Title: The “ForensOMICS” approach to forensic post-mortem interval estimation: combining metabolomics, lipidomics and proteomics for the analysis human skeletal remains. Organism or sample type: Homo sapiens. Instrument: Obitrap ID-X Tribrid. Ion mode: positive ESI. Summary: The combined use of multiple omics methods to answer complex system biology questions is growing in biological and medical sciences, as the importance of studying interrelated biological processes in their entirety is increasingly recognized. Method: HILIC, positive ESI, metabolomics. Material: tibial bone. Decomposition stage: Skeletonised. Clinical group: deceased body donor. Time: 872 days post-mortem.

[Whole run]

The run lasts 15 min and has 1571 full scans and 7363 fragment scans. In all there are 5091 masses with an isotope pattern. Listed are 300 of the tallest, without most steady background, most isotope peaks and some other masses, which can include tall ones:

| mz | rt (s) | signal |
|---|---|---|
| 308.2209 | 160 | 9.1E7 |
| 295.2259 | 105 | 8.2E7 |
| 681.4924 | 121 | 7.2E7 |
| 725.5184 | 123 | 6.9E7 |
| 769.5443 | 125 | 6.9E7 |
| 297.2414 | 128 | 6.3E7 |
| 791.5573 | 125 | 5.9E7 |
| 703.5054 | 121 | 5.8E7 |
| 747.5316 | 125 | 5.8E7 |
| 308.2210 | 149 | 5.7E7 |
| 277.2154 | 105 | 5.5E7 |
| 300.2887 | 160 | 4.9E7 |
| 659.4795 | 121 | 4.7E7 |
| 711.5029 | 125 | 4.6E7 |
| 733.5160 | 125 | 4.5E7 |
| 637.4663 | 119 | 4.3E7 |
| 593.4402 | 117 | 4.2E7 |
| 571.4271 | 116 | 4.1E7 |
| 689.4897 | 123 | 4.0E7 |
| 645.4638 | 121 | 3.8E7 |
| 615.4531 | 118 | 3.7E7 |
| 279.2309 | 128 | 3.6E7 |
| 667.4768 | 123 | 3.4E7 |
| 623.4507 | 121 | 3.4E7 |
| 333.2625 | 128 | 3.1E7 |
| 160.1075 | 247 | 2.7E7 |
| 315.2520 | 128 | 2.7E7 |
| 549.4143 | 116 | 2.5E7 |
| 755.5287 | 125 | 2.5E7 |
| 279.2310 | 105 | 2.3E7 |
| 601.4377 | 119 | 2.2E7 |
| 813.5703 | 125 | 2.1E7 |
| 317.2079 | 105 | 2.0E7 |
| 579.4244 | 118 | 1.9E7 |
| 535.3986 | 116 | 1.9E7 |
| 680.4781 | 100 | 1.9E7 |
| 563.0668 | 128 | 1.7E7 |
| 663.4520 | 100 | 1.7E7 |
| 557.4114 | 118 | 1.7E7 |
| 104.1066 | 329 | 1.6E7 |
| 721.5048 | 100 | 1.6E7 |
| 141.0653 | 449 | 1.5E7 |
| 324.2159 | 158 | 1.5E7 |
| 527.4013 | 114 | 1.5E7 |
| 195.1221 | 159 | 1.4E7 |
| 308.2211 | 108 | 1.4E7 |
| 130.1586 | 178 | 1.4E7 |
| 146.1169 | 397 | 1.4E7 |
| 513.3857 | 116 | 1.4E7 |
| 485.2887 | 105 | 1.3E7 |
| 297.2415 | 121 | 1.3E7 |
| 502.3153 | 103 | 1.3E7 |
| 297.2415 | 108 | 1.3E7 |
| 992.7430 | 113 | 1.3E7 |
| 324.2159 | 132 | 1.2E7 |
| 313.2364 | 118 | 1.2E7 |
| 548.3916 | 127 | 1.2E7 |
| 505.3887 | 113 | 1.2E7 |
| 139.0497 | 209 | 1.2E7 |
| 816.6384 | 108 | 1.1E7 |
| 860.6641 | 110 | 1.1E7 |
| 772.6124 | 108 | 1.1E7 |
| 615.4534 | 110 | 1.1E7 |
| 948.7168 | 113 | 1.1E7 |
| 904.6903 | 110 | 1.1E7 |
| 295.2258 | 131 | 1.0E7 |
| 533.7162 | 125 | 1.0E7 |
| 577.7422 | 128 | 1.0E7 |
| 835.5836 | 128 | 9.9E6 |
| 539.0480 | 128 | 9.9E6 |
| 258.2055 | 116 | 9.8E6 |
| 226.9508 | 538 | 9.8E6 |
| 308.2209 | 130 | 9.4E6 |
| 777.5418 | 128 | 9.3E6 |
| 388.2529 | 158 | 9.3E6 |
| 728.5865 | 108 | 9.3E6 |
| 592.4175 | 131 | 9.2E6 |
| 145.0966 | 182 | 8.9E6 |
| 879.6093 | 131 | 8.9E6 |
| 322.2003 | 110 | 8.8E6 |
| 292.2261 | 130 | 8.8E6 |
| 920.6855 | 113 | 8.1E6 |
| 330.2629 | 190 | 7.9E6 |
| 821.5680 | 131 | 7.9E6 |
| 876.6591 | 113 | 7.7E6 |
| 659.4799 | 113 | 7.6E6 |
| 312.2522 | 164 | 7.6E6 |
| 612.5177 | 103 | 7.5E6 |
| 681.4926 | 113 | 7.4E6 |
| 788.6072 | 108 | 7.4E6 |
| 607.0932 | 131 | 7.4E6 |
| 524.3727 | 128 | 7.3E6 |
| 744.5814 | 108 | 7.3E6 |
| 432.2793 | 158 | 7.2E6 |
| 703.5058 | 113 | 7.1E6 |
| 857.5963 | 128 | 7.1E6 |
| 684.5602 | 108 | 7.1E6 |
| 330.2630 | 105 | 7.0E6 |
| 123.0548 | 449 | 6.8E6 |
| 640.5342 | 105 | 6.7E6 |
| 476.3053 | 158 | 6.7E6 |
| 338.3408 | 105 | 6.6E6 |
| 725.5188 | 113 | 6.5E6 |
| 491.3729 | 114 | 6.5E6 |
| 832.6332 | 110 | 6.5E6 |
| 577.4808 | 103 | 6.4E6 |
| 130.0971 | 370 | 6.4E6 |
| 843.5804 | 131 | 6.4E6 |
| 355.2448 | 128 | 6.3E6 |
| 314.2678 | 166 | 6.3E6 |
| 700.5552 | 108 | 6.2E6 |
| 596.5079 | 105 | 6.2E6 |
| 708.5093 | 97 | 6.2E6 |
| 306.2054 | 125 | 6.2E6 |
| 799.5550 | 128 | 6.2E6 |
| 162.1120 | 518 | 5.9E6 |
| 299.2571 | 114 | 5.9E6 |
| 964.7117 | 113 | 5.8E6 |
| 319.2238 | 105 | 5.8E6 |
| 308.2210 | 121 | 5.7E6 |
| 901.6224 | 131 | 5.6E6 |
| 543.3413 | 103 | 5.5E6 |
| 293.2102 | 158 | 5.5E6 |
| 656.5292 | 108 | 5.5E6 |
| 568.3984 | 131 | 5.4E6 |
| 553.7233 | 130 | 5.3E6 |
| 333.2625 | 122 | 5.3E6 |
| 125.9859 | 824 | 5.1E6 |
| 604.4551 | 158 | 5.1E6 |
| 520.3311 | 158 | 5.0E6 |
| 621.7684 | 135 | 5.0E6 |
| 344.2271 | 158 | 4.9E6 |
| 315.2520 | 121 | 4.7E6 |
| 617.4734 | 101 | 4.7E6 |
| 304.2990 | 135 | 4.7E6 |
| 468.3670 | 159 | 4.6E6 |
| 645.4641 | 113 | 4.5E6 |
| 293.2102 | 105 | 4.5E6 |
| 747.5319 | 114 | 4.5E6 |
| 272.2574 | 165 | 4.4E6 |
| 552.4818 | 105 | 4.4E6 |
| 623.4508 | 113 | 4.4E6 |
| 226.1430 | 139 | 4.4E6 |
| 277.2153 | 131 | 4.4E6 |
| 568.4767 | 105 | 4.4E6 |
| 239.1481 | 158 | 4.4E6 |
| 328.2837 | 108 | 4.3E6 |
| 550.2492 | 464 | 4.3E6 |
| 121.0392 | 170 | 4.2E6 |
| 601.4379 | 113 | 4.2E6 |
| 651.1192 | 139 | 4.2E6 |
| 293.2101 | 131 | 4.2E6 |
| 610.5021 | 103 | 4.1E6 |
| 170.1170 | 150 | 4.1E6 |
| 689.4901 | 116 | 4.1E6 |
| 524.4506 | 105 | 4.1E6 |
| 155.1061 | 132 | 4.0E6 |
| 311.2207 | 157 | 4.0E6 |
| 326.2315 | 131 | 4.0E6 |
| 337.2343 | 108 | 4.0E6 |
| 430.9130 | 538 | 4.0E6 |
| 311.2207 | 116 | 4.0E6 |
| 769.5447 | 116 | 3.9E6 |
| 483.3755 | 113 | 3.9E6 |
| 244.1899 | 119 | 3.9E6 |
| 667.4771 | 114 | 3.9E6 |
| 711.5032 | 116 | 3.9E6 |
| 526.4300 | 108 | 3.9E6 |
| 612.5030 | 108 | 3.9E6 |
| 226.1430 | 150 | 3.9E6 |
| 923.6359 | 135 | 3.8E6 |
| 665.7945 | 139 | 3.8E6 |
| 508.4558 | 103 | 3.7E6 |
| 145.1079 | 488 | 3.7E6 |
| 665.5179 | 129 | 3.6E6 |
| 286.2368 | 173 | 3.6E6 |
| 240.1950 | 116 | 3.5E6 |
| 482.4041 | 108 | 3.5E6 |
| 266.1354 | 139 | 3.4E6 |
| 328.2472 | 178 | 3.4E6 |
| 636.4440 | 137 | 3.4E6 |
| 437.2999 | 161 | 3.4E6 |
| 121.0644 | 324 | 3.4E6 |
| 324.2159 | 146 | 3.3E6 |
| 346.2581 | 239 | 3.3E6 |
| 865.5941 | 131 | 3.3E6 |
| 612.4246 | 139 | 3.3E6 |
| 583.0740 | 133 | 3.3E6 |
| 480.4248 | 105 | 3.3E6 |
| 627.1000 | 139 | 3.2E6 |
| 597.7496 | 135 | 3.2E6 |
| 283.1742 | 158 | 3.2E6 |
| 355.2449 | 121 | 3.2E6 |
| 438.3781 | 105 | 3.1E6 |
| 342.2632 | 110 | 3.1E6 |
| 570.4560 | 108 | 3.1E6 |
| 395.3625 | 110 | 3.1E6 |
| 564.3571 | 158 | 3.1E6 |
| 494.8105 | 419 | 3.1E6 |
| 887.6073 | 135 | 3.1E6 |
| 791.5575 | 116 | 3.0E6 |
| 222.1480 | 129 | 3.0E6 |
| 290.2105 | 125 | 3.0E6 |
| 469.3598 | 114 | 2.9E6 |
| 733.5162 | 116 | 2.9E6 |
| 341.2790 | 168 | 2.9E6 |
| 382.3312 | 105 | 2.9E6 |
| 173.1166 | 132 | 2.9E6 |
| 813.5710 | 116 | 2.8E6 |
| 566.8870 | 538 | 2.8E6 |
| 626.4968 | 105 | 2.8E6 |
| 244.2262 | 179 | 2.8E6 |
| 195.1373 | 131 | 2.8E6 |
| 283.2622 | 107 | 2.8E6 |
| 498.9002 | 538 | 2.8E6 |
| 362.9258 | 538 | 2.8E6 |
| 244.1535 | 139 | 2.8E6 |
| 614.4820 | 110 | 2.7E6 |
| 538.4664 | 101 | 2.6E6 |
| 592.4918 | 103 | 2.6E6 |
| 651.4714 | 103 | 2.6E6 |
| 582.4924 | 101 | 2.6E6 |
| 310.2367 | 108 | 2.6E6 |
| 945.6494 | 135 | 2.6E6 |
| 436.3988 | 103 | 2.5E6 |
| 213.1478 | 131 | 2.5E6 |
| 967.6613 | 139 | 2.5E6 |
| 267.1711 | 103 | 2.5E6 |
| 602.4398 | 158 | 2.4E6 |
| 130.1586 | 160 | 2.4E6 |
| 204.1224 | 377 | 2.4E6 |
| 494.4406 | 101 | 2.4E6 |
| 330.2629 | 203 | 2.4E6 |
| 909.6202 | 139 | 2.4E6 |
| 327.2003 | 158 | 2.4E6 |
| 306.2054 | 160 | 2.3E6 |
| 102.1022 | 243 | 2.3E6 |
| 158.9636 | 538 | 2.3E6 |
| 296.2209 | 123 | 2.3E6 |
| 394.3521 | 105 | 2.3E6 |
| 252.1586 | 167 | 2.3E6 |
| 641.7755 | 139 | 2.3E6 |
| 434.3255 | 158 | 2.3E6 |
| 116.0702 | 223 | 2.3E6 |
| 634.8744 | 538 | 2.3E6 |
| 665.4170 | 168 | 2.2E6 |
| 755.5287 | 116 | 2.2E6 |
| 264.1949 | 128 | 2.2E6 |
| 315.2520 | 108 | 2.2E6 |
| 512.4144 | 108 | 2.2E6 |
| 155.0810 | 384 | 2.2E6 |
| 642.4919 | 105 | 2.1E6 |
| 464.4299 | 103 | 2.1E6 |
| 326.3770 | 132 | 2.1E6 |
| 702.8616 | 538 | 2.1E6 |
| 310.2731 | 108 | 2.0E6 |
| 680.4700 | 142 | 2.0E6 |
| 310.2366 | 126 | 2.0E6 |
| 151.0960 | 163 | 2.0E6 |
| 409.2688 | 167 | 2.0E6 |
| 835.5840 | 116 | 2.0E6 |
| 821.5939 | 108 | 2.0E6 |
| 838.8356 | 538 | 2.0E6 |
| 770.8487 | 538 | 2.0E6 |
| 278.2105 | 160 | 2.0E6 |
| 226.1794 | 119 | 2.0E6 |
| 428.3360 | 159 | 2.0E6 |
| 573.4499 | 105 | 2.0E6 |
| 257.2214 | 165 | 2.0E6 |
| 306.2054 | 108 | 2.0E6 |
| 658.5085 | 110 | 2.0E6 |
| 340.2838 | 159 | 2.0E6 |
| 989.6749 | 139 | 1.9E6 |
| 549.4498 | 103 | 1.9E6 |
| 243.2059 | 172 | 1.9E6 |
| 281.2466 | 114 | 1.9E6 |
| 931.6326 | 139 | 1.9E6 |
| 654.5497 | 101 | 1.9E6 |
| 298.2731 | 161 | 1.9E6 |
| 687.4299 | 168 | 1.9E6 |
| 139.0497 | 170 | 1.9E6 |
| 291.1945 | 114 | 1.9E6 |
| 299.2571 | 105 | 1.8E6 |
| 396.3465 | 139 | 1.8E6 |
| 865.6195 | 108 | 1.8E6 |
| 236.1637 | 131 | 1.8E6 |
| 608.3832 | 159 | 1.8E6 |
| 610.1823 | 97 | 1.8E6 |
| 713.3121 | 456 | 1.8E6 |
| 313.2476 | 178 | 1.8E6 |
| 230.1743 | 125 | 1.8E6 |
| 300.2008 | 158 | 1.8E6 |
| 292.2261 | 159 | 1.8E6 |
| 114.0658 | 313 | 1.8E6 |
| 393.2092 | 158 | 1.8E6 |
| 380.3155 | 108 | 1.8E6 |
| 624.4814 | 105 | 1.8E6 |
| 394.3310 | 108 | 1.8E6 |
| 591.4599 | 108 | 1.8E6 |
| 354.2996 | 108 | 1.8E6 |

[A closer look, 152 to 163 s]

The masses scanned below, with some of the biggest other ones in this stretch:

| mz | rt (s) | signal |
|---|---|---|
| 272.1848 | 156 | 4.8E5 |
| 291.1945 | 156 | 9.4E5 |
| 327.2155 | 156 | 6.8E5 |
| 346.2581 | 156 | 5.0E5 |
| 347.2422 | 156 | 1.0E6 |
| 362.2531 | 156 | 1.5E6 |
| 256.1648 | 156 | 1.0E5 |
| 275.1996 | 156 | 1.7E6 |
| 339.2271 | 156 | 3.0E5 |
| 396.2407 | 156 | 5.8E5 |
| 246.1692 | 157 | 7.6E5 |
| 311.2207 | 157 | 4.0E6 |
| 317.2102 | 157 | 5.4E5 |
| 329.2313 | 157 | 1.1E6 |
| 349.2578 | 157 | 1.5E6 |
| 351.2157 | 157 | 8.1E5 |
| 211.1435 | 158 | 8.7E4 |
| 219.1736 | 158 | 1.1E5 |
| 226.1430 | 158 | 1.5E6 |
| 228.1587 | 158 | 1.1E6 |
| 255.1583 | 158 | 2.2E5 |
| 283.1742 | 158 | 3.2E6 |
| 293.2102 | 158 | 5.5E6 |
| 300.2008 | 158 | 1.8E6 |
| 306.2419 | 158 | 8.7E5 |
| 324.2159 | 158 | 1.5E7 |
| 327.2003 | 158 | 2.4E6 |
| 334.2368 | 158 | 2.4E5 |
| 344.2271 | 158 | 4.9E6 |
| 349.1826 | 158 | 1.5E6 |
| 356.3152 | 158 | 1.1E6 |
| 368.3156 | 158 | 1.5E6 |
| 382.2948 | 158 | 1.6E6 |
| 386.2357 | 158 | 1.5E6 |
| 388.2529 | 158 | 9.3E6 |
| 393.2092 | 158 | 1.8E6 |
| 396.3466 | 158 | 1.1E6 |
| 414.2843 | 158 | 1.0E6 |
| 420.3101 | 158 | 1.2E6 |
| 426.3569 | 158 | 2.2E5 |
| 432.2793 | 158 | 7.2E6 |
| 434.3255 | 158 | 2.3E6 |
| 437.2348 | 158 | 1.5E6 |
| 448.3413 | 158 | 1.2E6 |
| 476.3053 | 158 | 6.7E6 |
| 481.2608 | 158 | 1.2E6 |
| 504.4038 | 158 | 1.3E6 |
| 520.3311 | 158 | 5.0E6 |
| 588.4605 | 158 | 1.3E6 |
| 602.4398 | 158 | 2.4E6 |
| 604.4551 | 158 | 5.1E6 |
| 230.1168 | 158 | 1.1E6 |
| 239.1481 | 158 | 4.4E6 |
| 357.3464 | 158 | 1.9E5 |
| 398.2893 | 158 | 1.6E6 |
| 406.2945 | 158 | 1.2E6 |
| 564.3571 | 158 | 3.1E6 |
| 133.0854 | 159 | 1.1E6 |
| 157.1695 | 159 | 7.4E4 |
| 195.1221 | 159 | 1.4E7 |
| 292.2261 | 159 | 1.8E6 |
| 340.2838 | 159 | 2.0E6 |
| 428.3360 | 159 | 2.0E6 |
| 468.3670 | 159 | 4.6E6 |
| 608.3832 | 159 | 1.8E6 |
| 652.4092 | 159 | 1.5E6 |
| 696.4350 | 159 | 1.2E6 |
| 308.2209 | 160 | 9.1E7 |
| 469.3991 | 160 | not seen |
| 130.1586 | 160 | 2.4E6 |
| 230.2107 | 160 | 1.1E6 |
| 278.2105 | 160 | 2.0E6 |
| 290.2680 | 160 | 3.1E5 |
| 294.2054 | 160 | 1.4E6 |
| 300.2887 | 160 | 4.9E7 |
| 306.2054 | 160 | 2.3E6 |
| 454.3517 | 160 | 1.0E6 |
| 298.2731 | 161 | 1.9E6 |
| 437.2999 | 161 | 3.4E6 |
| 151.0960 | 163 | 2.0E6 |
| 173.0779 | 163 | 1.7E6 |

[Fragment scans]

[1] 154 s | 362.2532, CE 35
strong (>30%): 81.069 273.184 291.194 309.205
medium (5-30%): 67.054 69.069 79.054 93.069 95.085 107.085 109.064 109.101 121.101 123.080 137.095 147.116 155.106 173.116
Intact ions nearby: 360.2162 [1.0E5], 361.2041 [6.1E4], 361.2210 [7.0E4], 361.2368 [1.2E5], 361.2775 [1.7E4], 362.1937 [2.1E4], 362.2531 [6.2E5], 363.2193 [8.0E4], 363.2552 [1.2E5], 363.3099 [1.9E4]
Ion C18H36NO6+, likely [M+NH4]+ of C18H32O6; structure open. Confidence 0.98.
Candidates for C18H32O6 [M+NH4]+, with the chance of each: delta14-10-PhytoF, CCC(O)C=CC1OC(C(O)CCCCCCCC(=O)O)CC1O 13%; delta14-9-PhytoF, CCC(O)C=CC(O)C1CC(O)C(CCCCCCCC(=O)O)O1 9%; delta10-13-PhytoF, CCC1OC(C(O)C=CC(O)CCCCCCCC(=O)O)CC1O 4%; FA 18:2+4O, CCC(O)C1CC(O)C(C=CC(O)CCCCCCCC(=O)O)O1 4%; not listed 70%
Peak formulas, by exact mass: m/z 67.054 C5H7+; m/z 69.069 C5H9+; m/z 79.054 C6H7+; m/z 81.069 C6H9+; m/z 93.069 C7H9+; m/z 95.085 C7H11+; m/z 107.085 C8H11+; m/z 109.064 C7H9O+; m/z 109.101 C8H13+; m/z 121.101 C9H13+; m/z 123.080 C8H11O+; m/z 137.095 C9H13O+; m/z 147.116 C11H15+; m/z 155.106 C9H15O2+; m/z 173.116 C9H17O3+; m/z 273.184 C18H25O2+; m/z 291.194 C18H27O3+; m/z 309.205 C18H29O4+ loss of 2 H2O + NH3

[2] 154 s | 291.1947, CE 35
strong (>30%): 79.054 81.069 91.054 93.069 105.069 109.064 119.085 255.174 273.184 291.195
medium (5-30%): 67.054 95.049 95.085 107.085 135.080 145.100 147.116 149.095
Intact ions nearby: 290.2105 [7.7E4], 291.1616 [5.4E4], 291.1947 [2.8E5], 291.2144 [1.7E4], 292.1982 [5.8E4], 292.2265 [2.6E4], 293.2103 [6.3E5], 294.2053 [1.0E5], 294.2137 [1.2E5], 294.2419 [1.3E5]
Elutes with scan 1, which has this ion among its fragments, so it may be a piece formed before the scan. From this scan alone: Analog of 8-[3-oxo-2-[(E)-pent-2-enyl]cyclopenten-1-yl]octanoic acid (CCC=CCC1=C(CCCCCCCC(=O)O)CCC1=O); mass difference -2.0157, -H2. Formula C18H26O3, [M+H]+. Likely change: two fewer hydrogens (one more ring or double bond). The scaffold is a hypothesis.
Peak formulas, by exact mass: m/z 79.054 C6H7+; m/z 81.069 C6H9+; m/z 91.054 C7H7+; m/z 93.069 C7H9+; m/z 95.049 C6H7O+; m/z 95.085 C7H11+; m/z 105.069 C8H9+; m/z 107.085 C8H11+; m/z 109.064 C7H9O+; m/z 119.085 C9H11+; m/z 135.080 C9H11O+; m/z 145.100 C11H13+; m/z 147.116 C11H15+; m/z 149.095 C10H13O+; m/z 255.174 C18H23O+ loss of 2 H2O; m/z 273.184 C18H25O2+ loss of H2O; m/z 291.195 C18H27O3+ (precursor)

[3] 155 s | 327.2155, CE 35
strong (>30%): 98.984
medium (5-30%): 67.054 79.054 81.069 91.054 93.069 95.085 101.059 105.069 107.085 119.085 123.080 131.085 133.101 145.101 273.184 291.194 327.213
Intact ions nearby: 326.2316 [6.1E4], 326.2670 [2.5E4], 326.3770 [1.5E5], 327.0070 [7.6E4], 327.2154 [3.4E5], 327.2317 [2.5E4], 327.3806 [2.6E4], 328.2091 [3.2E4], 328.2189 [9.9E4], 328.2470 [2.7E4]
Comes out with scan 1, and the two masses fit one molecule, C18H32O6, as [M+NH4]+ there and [M+H-H2O]+ here. The ion is then C18H31O5+.
Peak formulas, by exact mass: m/z 67.054 C5H7+; m/z 79.054 C6H7+; m/z 81.069 C6H9+; m/z 91.054 C7H7+; m/z 93.069 C7H9+; m/z 95.085 C7H11+; m/z 101.059 C5H9O2+; m/z 105.069 C8H9+; m/z 107.085 C8H11+; m/z 119.085 C9H11+; m/z 123.080 C8H11O+; m/z 131.085 C10H11+; m/z 133.101 C10H13+; m/z 145.101 C11H13+; m/z 273.184 C18H25O2+ loss of 3 H2O; m/z 291.194 C18H27O3+ loss of 2 H2O; m/z 327.213 C18H31O5+ (precursor)

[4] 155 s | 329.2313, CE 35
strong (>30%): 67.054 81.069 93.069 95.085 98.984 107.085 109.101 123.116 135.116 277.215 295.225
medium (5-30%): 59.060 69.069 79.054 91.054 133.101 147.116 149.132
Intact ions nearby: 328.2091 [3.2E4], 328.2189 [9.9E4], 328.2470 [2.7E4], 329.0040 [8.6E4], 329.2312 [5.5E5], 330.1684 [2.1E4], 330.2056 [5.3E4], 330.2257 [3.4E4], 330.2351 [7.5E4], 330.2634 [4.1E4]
Composition C18H33O5+; not identified further. Confidence 1.00.
Peak formulas, by exact mass: m/z 67.054 C5H7+; m/z 69.069 C5H9+; m/z 79.054 C6H7+; m/z 81.069 C6H9+; m/z 91.054 C7H7+; m/z 93.069 C7H9+; m/z 95.085 C7H11+; m/z 107.085 C8H11+; m/z 109.101 C8H13+; m/z 123.116 C9H15+; m/z 133.101 C10H13+; m/z 135.116 C10H15+; m/z 147.116 C11H15+; m/z 149.132 C11H17+

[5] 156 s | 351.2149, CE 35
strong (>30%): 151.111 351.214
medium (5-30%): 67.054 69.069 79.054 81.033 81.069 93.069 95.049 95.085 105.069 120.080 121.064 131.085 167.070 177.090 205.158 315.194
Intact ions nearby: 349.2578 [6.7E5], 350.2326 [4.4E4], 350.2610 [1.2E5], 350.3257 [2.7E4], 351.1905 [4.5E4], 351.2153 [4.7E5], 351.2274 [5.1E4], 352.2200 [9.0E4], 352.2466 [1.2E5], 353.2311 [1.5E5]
Precursor loses 2 H2O to 315.194, C6H10O4 to 205.158. No formula scored well. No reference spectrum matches.

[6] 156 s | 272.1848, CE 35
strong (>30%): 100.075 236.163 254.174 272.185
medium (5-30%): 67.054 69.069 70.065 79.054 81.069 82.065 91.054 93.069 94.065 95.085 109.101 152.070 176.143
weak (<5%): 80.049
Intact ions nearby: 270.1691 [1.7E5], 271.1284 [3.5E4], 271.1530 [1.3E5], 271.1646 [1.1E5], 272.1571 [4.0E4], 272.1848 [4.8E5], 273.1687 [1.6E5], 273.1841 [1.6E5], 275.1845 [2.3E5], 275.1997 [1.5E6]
Ion C14H26NO4+, likely [M+H]+ of C14H25NO4; structure open. Confidence 0.93.
Peak formulas, by exact mass: m/z 67.054 C5H7+; m/z 69.069 C5H9+; m/z 70.065 C4H8N+; m/z 79.054 C6H7+; m/z 80.049 C5H6N+; m/z 81.069 C6H9+; m/z 82.065 C5H8N+; m/z 91.054 C7H7+; m/z 93.069 C7H9+; m/z 94.065 C6H8N+; m/z 95.085 C7H11+; m/z 100.075 C5H10NO+; m/z 109.101 C8H13+; m/z 176.143 C12H18N+; m/z 236.163 C14H22NO2+ loss of 2 H2O; m/z 254.174 C14H24NO3+ loss of H2O; m/z 272.185 C14H26NO4+ (precursor)

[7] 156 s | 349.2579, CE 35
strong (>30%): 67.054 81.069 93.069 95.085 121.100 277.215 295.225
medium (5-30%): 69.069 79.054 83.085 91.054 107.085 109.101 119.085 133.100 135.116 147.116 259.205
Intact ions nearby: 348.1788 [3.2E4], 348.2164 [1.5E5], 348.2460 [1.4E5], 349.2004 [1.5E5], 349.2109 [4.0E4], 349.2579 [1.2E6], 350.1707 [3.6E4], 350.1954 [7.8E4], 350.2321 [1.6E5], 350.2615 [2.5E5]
Ion C18H37O6+, likely [M+H]+ of C18H36O6; structure open. Confidence 0.98. Class: Fatty Acyls.
Candidates for C18H36O6 [M+H]+, with the chance of each: 9,10,12,13-Tetrahydroxyoctadecanoic acid, CCCCCC(O)C(O)CC(O)C(O)CCCCCCCC(=O)O 19%; O=C(O)CCCCCCCC(O)CCC(O)C(O)CCCCCO (in silico) 5%; not listed 76%
Peak formulas, by exact mass: m/z 67.054 C5H7+; m/z 69.069 C5H9+; m/z 79.054 C6H7+; m/z 81.069 C6H9+; m/z 83.085 C6H11+; m/z 91.054 C7H7+; m/z 93.069 C7H9+; m/z 95.085 C7H11+; m/z 107.085 C8H11+; m/z 109.101 C8H13+; m/z 119.085 C9H11+; m/z 121.100 C9H13+; m/z 133.100 C10H13+; m/z 135.116 C10H15+; m/z 147.116 C11H15+; m/z 259.205 C18H27O+; m/z 277.215 C18H29O2+; m/z 295.225 C18H31O3+ loss of 3 H2O

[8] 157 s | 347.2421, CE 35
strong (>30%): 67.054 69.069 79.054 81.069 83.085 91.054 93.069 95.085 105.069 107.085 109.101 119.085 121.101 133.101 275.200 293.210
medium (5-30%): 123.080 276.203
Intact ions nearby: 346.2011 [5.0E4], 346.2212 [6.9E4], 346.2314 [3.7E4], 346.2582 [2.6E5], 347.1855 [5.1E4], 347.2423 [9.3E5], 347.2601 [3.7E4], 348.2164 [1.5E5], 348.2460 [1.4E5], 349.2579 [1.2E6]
Ion C18H35O6+, likely [M+H]+ of C18H34O6; structure open. Confidence 0.96. Class: Fatty Acyls.
Peak formulas, by exact mass: m/z 67.054 C5H7+; m/z 69.069 C5H9+; m/z 79.054 C6H7+; m/z 81.069 C6H9+; m/z 83.085 C6H11+; m/z 91.054 C7H7+; m/z 93.069 C7H9+; m/z 95.085 C7H11+; m/z 105.069 C8H9+; m/z 107.085 C8H11+; m/z 109.101 C8H13+; m/z 119.085 C9H11+; m/z 121.101 C9H13+; m/z 123.080 C8H11O+; m/z 133.101 C10H13+; m/z 275.200 C18H27O2+; m/z 293.210 C18H29O3+ loss of 3 H2O

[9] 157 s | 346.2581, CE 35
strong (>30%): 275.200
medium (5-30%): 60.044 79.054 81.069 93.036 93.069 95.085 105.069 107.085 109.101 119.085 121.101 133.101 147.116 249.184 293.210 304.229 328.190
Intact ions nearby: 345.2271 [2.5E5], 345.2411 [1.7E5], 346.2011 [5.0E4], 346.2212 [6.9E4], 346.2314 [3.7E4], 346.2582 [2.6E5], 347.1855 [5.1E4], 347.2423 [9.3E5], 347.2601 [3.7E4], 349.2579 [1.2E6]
Ion C18H36NO5+, likely [M+NH4]+ of C18H32O5; structure open. Confidence 0.95. Class: Fatty Acyls.
Candidates for C18H32O5 [M+NH4]+, with the chance of each: 9-epi-9-F1t-PhytoP, CCC1C(O)CC(O)C1C=CC(O)CCCCCCCC(=O)O 12%; not listed 88%
Peak formulas, by exact mass: m/z 79.054 C6H7+; m/z 81.069 C6H9+; m/z 93.069 C7H9+; m/z 95.085 C7H11+; m/z 105.069 C8H9+; m/z 107.085 C8H11+; m/z 109.101 C8H13+; m/z 119.085 C9H11+; m/z 121.101 C9H13+; m/z 133.101 C10H13+; m/z 147.116 C11H15+; m/z 249.184 C16H25O2+; m/z 275.200 C18H27O2+; m/z 293.210 C18H29O3+ loss of 2 H2O + NH3

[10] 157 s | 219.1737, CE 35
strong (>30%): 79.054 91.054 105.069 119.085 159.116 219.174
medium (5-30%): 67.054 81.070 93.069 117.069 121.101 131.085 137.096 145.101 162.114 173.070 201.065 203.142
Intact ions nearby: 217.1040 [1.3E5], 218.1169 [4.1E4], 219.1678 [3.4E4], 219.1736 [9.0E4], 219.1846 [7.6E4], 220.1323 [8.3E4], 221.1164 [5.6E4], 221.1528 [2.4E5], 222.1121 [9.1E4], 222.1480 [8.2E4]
Composition C15H23O+; not identified further. Confidence 1.00.
Peak formulas, by exact mass: m/z 67.054 C5H7+; m/z 79.054 C6H7+; m/z 81.070 C6H9+; m/z 91.054 C7H7+; m/z 93.069 C7H9+; m/z 105.069 C8H9+; m/z 117.069 C9H9+; m/z 119.085 C9H11+; m/z 121.101 C9H13+ loss of C6H10O; m/z 131.085 C10H11+ loss of C5H12O; m/z 137.096 C9H13O+ loss of C6H10; m/z 145.101 C11H13+ loss of C4H10O; m/z 159.116 C12H15+ loss of C3H8O; m/z 203.142 C14H19O+ loss of CH4; m/z 219.174 C15H23O+ (precursor)

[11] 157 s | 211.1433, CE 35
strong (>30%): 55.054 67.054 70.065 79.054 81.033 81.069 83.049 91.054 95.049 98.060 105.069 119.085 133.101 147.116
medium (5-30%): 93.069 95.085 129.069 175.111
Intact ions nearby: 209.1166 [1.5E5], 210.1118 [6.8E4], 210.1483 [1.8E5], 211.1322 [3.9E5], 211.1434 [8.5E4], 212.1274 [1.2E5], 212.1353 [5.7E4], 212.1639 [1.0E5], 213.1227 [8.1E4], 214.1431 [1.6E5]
Ion formula probably C11H19N2O2+. Confidence 0.86. The spectrum may be mixed.
Peak formulas, by exact mass: m/z 55.054 C4H7+; m/z 67.054 C5H7+; m/z 70.065 C4H8N+; m/z 79.054 C6H7+; m/z 81.033 C5H5O+; m/z 81.069 C6H9+; m/z 83.049 C5H7O+; m/z 91.054 C7H7+; m/z 93.069 C7H9+; m/z 95.049 C6H7O+; m/z 95.085 C7H11+; m/z 98.060 C5H8NO+; m/z 105.069 C8H9+; m/z 119.085 C9H11+ loss of C2H8N2O2; m/z 129.069 C10H9+; m/z 133.101 C10H13+ loss of CH6N2O2

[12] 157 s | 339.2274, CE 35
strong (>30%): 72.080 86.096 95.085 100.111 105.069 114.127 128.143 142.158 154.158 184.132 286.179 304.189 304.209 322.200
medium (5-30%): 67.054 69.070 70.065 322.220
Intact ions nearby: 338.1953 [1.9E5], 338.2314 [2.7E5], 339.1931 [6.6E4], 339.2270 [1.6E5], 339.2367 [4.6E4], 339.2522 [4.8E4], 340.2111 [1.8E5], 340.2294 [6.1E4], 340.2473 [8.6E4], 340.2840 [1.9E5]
Precursor loses NH3 to 322.200, H2O + NH3 to 304.189. Formula candidates: C18H31N2O4+ 0.86. Assuming C18H31N2O4+: fragments: 322.200 C18H28NO4+, 304.189 C18H26NO3+, 286.179 C18H24NO2+, 184.132 C10H18NO2+, 154.158 C10H20N+, 142.158 C9H20N+, 128.143 C8H18N+, 114.127 C7H16N+, 105.069 C8H9+, 100.111 C6H14N+, 95.085 C7H11+, 86.096 C5H12N+, 72.080 C4H10N+, 70.065 C4H8N+, 69.070 C5H9+, 67.054 C5H7+. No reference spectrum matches. The spectrum may be mixed.

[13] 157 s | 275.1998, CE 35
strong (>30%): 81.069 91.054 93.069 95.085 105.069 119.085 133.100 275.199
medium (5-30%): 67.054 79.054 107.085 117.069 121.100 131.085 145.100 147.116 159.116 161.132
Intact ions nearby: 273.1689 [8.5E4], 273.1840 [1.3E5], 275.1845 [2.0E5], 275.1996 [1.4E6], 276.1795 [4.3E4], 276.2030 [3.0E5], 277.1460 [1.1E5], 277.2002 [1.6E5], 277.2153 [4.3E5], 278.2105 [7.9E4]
Elutes with scan 8, whose fragments include this mass, so it may be a piece broken off in the ion source. Going by this scan only: Composition C18H27O2+; not identified further. Confidence 1.00. Class: Fatty Acyls.
Peak formulas, by exact mass: m/z 67.054 C5H7+; m/z 79.054 C6H7+; m/z 81.069 C6H9+; m/z 91.054 C7H7+; m/z 93.069 C7H9+; m/z 95.085 C7H11+; m/z 105.069 C8H9+; m/z 107.085 C8H11+; m/z 117.069 C9H9+; m/z 119.085 C9H11+; m/z 121.100 C9H13+; m/z 131.085 C10H11+; m/z 133.100 C10H13+; m/z 145.100 C11H13+; m/z 147.116 C11H15+; m/z 159.116 C12H15+; m/z 161.132 C12H17+; m/z 275.199 C18H27O2+ (precursor)

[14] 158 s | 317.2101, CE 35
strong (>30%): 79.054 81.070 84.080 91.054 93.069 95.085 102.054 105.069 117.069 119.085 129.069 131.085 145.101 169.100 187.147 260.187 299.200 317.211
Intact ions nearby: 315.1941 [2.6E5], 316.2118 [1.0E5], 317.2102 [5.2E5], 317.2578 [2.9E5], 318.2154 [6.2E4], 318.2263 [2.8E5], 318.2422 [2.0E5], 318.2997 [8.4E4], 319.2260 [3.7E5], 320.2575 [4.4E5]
Precursor loses H2O to 299.200. No formula scored well. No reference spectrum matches.

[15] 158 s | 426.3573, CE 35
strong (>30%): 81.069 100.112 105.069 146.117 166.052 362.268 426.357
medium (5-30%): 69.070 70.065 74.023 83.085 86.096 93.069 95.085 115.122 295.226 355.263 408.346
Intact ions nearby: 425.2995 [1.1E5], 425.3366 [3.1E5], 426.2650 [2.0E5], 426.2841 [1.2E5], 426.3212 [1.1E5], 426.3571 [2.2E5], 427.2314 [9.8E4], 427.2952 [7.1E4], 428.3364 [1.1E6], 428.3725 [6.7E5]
Composition C25H48NO4+; not identified further. Confidence 0.95. Class: Fatty Acyls. This scan alone may not settle the call. The spectrum may be mixed.
Peak formulas, by exact mass: m/z 69.070 C5H9+; m/z 70.065 C4H8N+; m/z 74.023 C2H4NO2+; m/z 81.069 C6H9+; m/z 83.085 C6H11+; m/z 86.096 C5H12N+; m/z 93.069 C7H9+; m/z 95.085 C7H11+; m/z 100.112 C6H14N+; m/z 105.069 C8H9+; m/z 146.117 C7H16NO2+; m/z 295.226 C18H31O3+; m/z 408.346 C25H46NO3+ loss of H2O; m/z 426.357 C25H48NO4+ (precursor)

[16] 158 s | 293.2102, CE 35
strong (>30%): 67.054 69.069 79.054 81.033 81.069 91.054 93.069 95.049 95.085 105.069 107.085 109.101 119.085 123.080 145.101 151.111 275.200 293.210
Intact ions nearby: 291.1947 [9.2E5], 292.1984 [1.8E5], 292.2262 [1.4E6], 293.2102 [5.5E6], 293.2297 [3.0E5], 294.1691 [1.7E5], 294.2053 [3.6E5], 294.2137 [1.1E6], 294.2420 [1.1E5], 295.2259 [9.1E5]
Composition C18H29O3+; not identified further. Confidence 1.00. Class: Fatty Acyls.
Peak formulas, by exact mass: m/z 67.054 C5H7+; m/z 69.069 C5H9+; m/z 79.054 C6H7+; m/z 81.033 C5H5O+; m/z 81.069 C6H9+; m/z 91.054 C7H7+; m/z 93.069 C7H9+; m/z 95.049 C6H7O+; m/z 95.085 C7H11+; m/z 105.069 C8H9+; m/z 107.085 C8H11+; m/z 109.101 C8H13+; m/z 119.085 C9H11+; m/z 123.080 C8H11O+; m/z 145.101 C11H13+; m/z 151.111 C10H15O+; m/z 275.200 C18H27O2+ loss of H2O; m/z 293.210 C18H29O3+ (precursor)

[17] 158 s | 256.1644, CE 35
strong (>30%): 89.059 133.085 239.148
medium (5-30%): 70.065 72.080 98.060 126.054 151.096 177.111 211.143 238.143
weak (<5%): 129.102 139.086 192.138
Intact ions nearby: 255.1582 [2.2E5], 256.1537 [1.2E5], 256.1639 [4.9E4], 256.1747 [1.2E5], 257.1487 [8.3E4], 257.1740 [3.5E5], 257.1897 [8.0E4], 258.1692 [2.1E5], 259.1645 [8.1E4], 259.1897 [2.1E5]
Ion formula probably C12H22N3O3+. Confidence 0.74. Class: Carboxylic acids and derivatives. The spectrum may be mixed.
Peak formulas, by exact mass: m/z 70.065 C4H8N+; m/z 72.080 C4H10N+; m/z 98.060 C5H8NO+; m/z 126.054 C6H8NO2+; m/z 129.102 C6H13N2O+; m/z 139.086 C7H11N2O+; m/z 211.143 C11H19N2O2+ loss of CH3NO

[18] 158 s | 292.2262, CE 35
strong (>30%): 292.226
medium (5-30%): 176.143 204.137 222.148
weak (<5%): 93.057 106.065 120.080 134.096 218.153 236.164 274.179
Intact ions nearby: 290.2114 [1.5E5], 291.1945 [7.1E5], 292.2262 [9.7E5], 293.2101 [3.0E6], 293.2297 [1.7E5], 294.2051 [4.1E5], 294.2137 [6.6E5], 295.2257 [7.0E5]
Composition C18H30NO2+; not identified further. Confidence 0.99.
Peak formulas, by exact mass: m/z 106.065 C7H8N+; m/z 120.080 C8H10N+; m/z 134.096 C9H12N+; m/z 176.143 C12H18N+; m/z 204.137 C13H18NO+ loss of C5H12O; m/z 218.153 C14H20NO+ loss of C4H10O; m/z 222.148 C13H20NO2+ loss of C5H10; m/z 236.164 C14H22NO2+ loss of C4H8; m/z 292.226 C18H30NO2+ (precursor)

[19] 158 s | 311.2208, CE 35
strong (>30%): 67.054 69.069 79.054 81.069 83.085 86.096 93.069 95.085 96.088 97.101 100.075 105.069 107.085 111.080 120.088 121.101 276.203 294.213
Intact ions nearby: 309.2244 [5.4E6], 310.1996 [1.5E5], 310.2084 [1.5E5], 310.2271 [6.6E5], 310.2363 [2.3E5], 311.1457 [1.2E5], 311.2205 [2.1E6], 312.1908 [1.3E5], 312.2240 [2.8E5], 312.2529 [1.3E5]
No formula scored well. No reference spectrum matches.

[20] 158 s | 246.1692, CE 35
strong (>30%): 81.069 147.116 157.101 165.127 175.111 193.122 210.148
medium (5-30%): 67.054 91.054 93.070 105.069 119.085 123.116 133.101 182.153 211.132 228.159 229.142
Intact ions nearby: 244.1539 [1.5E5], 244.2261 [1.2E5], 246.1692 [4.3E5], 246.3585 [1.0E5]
Composition C12H24NO4+; not identified further. Confidence 1.00. Class: Fatty Acyls.
Peak formulas, by exact mass: m/z 67.054 C5H7+; m/z 81.069 C6H9+; m/z 91.054 C7H7+; m/z 93.070 C7H9+; m/z 105.069 C8H9+; m/z 119.085 C9H11+; m/z 123.116 C9H15+; m/z 133.101 C10H13+; m/z 147.116 C11H15+; m/z 157.101 C12H13+; m/z 165.127 C11H17O+; m/z 175.111 C12H15O+; m/z 182.153 C11H20NO+ loss of CH2O2 + H2O; m/z 193.122 C12H17O2+ loss of 2 H2O + NH3; m/z 210.148 C12H20NO2+ loss of 2 H2O; m/z 211.132 C12H19O3+ loss of H2O + NH3; m/z 228.159 C12H22NO3+ loss of H2O; m/z 229.142 C12H21O4+ loss of NH3

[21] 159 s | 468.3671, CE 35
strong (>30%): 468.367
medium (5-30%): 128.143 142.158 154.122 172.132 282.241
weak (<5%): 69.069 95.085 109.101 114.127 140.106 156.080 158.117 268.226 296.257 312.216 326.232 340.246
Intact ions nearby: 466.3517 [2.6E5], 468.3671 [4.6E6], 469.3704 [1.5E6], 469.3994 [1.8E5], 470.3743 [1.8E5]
Ion formula probably C27H50NO5+. Confidence 0.81.
Peak formulas, by exact mass: m/z 69.069 C5H9+; m/z 95.085 C7H11+; m/z 109.101 C8H13+; m/z 114.127 C7H16N+; m/z 128.143 C8H18N+; m/z 140.106 C8H14NO+; m/z 142.158 C9H20N+; m/z 154.122 C9H16NO+; m/z 156.080 C11H10N+; m/z 158.117 C8H16NO2+; m/z 172.132 C9H18NO2+; m/z 268.226 C16H30NO2+; m/z 282.241 C17H32NO2+; m/z 296.257 C18H34NO2+; m/z 312.216 C17H30NO4+; m/z 326.232 C18H32NO4+; m/z 340.246 C19H34NO4+; m/z 468.367 C27H50NO5+ (precursor)

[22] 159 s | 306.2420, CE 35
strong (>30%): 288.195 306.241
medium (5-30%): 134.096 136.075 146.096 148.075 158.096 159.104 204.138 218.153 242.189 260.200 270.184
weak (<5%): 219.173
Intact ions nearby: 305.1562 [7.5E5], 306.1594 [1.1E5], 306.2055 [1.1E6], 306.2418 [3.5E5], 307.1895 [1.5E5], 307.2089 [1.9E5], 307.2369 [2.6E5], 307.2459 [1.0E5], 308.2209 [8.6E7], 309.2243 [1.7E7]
Composition C19H32NO2+; not identified further. This scan alone may not settle the call. The spectrum may be mixed.

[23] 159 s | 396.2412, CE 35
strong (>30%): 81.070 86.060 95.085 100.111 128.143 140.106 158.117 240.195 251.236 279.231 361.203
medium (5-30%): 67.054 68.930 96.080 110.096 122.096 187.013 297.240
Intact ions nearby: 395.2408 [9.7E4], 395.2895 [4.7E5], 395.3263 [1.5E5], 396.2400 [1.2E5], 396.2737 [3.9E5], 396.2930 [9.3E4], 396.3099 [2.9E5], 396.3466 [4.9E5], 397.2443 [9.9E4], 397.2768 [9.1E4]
Precursor loses H2O + NH3 to 361.203. No formula scored well. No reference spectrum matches. The spectrum may be mixed.

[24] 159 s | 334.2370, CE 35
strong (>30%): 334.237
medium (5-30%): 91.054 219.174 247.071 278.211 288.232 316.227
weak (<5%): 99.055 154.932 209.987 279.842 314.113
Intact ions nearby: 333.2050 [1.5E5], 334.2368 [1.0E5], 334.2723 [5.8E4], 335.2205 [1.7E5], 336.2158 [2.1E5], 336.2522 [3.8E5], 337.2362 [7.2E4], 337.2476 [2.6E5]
Composition C20H32NO3+; not identified further. Confidence 0.97.
Candidates, with the chance of each: CC12CCC3C(CCC4C(C)(C(=O)O)CCCC34C)(CC1=NO)C2 as [M+H]+ 14%; Gibberellin A12 aldehyde, C=C1CC23CC1CCC2C1(C)CCCC(C)(C(=O)O)C1C3C=O as [M+NH4]+ 4%; 12-hydroxy-kaura-9(11),16-dien-18-oic acid, C=C1CC23CCC4C(C)(C(=O)O)CCCC4(C)C2=CC(O)C1C3 as [M+NH4]+ 3%; not listed 79%
Peak formulas, by exact mass: m/z 91.054 C7H7+; m/z 219.174 C15H23O+; m/z 278.211 C17H28NO2+ loss of C3H4O; m/z 288.232 C19H30NO+ loss of CH2O2; m/z 316.227 C20H30NO2+ loss of H2O; m/z 334.237 C20H32NO3+ (precursor)

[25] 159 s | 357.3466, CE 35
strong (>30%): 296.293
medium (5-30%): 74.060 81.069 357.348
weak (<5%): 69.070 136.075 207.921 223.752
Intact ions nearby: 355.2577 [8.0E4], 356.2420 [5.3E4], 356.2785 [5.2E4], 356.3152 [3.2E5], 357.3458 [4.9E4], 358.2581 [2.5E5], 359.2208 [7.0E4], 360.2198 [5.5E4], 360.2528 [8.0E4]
Ion C21H45N2O2+, likely [M+H]+ of C21H44N2O2; structure open. Confidence 0.90.
Candidates for C21H44N2O2 [M+H]+, with the chance of each: 3-(hexadecanoylamino)-N,N-dimethylpropan-1-amine oxide, CCCCCCCCCCCCCCCC(=O)NCCC[N+](C)(C)[O-] 25%; N-[3-(2-hydroxyethylamino)propyl]hexadecanamide, CCCCCCCCCCCCCCCC(=O)NCCCNCCO 6%; not listed 69%
Peak formulas, by exact mass: m/z 69.070 C5H9+; m/z 74.060 C3H8NO+; m/z 81.069 C6H9+; m/z 296.293 C19H38NO+ loss of C2H7NO; m/z 357.348 C21H45N2O2+ (precursor)

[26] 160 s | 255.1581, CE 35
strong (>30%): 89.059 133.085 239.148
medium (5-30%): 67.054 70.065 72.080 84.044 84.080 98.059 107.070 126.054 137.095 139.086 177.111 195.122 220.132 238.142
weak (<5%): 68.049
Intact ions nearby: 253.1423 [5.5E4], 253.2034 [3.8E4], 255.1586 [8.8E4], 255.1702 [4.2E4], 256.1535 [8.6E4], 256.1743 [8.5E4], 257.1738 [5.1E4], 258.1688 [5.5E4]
Composition C14H23O4+; not identified further. This ion alone may not settle the call. Confidence 0.95.
Peak formulas, by exact mass: m/z 67.054 C5H7+; m/z 107.070 C4H11O3+; m/z 137.095 C9H13O+

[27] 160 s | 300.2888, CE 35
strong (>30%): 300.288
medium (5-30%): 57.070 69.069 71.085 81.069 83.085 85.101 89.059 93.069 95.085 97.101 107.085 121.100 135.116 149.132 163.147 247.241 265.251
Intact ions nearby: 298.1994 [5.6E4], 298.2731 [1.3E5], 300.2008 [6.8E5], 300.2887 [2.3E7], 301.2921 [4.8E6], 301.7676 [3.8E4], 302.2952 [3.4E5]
Composition C18H38NO2+; not identified further. Confidence 1.00.
Peak formulas, by exact mass: m/z 57.070 C4H9+; m/z 69.069 C5H9+; m/z 71.085 C5H11+; m/z 81.069 C6H9+; m/z 83.085 C6H11+; m/z 85.101 C6H13+; m/z 93.069 C7H9+; m/z 95.085 C7H11+; m/z 97.101 C7H13+; m/z 107.085 C8H11+; m/z 121.100 C9H13+; m/z 135.116 C10H15+; m/z 149.132 C11H17+; m/z 163.147 C12H19+; m/z 247.241 C18H31+ loss of 2 H2O + NH3; m/z 265.251 C18H33O+ loss of H2O + NH3; m/z 300.288 C18H38NO2+ (precursor)

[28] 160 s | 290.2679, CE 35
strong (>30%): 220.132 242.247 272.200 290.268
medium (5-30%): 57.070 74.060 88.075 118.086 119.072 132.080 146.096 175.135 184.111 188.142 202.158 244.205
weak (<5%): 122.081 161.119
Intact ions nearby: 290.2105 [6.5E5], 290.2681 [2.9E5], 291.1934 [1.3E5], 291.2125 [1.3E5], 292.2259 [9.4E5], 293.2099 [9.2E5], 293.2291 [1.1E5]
Ion formula probably C16H36NO3+. The spectrum may be mixed.

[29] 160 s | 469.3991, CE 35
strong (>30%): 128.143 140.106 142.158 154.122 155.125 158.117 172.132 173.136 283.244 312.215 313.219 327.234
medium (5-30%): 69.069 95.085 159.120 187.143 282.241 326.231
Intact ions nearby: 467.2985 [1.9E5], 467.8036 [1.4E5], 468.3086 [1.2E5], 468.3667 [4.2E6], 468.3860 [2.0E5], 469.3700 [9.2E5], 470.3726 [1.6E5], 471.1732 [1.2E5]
No formula scored well. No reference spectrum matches.

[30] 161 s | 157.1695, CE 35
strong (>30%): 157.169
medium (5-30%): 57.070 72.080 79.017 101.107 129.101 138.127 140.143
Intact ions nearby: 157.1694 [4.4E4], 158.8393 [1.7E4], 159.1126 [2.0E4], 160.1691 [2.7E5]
Ion C9H21N2+, likely [M+H]+ of C9H20N2; structure open. Confidence 0.89.
Peak formulas, by exact mass: m/z 57.070 C4H9+; m/z 72.080 C4H10N+ loss of C5H11N; m/z 101.107 C5H13N2+ loss of C4H8; m/z 140.143 C9H18N+ loss of NH3; m/z 157.169 C9H21N2+ (precursor)

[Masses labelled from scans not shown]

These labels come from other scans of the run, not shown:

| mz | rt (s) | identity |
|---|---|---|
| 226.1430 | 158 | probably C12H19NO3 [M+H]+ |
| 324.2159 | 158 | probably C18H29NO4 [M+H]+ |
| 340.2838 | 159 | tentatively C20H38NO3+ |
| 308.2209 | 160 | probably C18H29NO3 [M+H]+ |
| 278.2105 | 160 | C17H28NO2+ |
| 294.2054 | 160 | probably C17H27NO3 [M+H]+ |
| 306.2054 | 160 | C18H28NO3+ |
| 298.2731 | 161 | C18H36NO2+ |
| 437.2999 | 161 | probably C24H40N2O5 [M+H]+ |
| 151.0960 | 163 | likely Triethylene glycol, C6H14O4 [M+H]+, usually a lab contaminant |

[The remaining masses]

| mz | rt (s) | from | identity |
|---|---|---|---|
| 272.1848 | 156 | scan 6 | probably C14H25NO4 [M+H]+ |
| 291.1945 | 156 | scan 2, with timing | C18H27O3+, probably an in-source fragment of the molecule that gives 362.2531 (C18H32O6) |
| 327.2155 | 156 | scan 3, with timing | probably [M+H-H2O]+ of the molecule that gives 362.2531 (C18H32O6) |
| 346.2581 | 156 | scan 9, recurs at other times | probably C18H32O5 [M+NH4]+ (perhaps background, or a peak's tail) |
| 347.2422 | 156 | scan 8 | probably C18H34O6 [M+H]+ |
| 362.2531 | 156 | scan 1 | probably C18H32O6 [M+NH4]+ |
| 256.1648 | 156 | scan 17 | tentatively C12H22N3O3+ (the spectrum may be mixed) |
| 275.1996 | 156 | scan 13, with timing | C18H27O2+, probably an in-source fragment of the molecule that gives 347.2422 (C18H34O6) |
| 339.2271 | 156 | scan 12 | unassigned |
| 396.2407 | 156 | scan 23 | unassigned |
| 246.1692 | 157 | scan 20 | C12H24NO4+ |
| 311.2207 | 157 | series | probably a PEG-type polymer or detergent, one of a series with steps of C2H4O |
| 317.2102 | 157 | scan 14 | unassigned |
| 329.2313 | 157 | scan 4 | C18H33O5+ |
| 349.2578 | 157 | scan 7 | probably C18H36O6 [M+H]+ |
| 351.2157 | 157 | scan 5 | unassigned |
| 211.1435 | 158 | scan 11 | tentatively C11H19N2O2+ (the spectrum may be mixed) |
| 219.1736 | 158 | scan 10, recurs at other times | C15H23O+ (perhaps background, or a peak's tail) |
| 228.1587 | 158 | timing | probably an in-source fragment of the molecule that gives 246.1692 (C12H24NO4+) |
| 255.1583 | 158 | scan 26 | probably C14H23O4+ |
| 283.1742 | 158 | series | probably a PEG-type polymer or detergent, one of a series with steps of C2H4O |
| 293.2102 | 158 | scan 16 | C18H29O3+ |
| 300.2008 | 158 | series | probably a PEG-type polymer or detergent, one of a series with steps of C2H4O |
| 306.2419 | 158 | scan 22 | probably C19H32NO2+ (the spectrum may be mixed) |
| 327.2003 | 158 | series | probably a PEG-type polymer or detergent, one of a series with steps of C2H4O |
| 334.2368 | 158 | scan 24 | C20H32NO3+ |
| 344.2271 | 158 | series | probably a PEG-type polymer or detergent, one of a series with steps of C2H4O |
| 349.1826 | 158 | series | probably a PEG-type polymer or detergent, one of a series with steps of C2H4O |
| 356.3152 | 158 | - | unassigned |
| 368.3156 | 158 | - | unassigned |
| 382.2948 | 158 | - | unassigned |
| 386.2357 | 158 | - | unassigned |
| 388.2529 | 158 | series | probably a PEG-type polymer or detergent, one of a series with steps of C2H4O |
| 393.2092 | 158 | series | probably a PEG-type polymer or detergent, one of a series with steps of C2H4O |
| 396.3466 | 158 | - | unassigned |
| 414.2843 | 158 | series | probably a PEG-type polymer or detergent, one of a series with steps of C2H4O |
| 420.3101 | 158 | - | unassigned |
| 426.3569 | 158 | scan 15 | probably C25H48NO4+ (the spectrum may be mixed) |
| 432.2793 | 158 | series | probably a PEG-type polymer or detergent, one of a series with steps of C2H4O |
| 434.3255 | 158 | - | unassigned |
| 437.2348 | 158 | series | probably a PEG-type polymer or detergent, one of a series with steps of C2H4O |
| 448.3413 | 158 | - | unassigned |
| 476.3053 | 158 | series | probably a PEG-type polymer or detergent, one of a series with steps of C2H4O |
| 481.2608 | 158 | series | probably a PEG-type polymer or detergent, one of a series with steps of C2H4O |
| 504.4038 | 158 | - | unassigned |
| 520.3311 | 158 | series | probably a PEG-type polymer or detergent, one of a series with steps of C2H4O |
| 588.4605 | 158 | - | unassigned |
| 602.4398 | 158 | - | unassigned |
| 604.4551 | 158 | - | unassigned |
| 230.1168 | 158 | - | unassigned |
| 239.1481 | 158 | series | probably a PEG-type polymer or detergent, one of a series with steps of C2H4O |
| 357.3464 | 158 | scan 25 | probably C21H44N2O2 [M+H]+ |
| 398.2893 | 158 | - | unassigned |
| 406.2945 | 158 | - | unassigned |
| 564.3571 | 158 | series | probably a PEG-type polymer or detergent, one of a series with steps of C2H4O |
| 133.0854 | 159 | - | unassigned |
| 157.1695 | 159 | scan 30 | probably C9H20N2 [M+H]+ |
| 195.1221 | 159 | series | probably a PEG-type polymer or detergent, one of a series with steps of C2H4O |
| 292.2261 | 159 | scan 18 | C18H30NO2+ |
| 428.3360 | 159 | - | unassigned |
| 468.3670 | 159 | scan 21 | tentatively C27H50NO5+ |
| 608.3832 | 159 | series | probably a PEG-type polymer or detergent, one of a series with steps of C2H4O |
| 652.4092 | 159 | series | probably a PEG-type polymer or detergent, one of a series with steps of C2H4O |
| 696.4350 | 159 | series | probably a PEG-type polymer or detergent, one of a series with steps of C2H4O |
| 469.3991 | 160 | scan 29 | unassigned |
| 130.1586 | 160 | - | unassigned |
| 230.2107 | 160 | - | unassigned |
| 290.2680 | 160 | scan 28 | tentatively C16H36NO3+ (the spectrum may be mixed) |
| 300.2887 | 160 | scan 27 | C18H38NO2+ |
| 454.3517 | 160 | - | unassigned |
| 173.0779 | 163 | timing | probably [M+Na]+ of the molecule that gives 151.0960 (likely Triethylene glycol), usually a lab contaminant |

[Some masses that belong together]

- At 156 s, 3 masses probably come from one molecule, C18H32O6: 362.2531 [M+NH4]+, 327.2155 [M+H-H2O]+ and 291.1945 fragment.
- At 156 s, 2 masses probably come from one molecule, C18H34O6: 347.2422 [M+H]+ and 275.1996 fragment.
- At 163 s, 2 masses probably come from one molecule, likely Triethylene glycol (C6H14O4), usually a lab contaminant: 151.0960 [M+H]+ and 173.0779 [M+Na]+.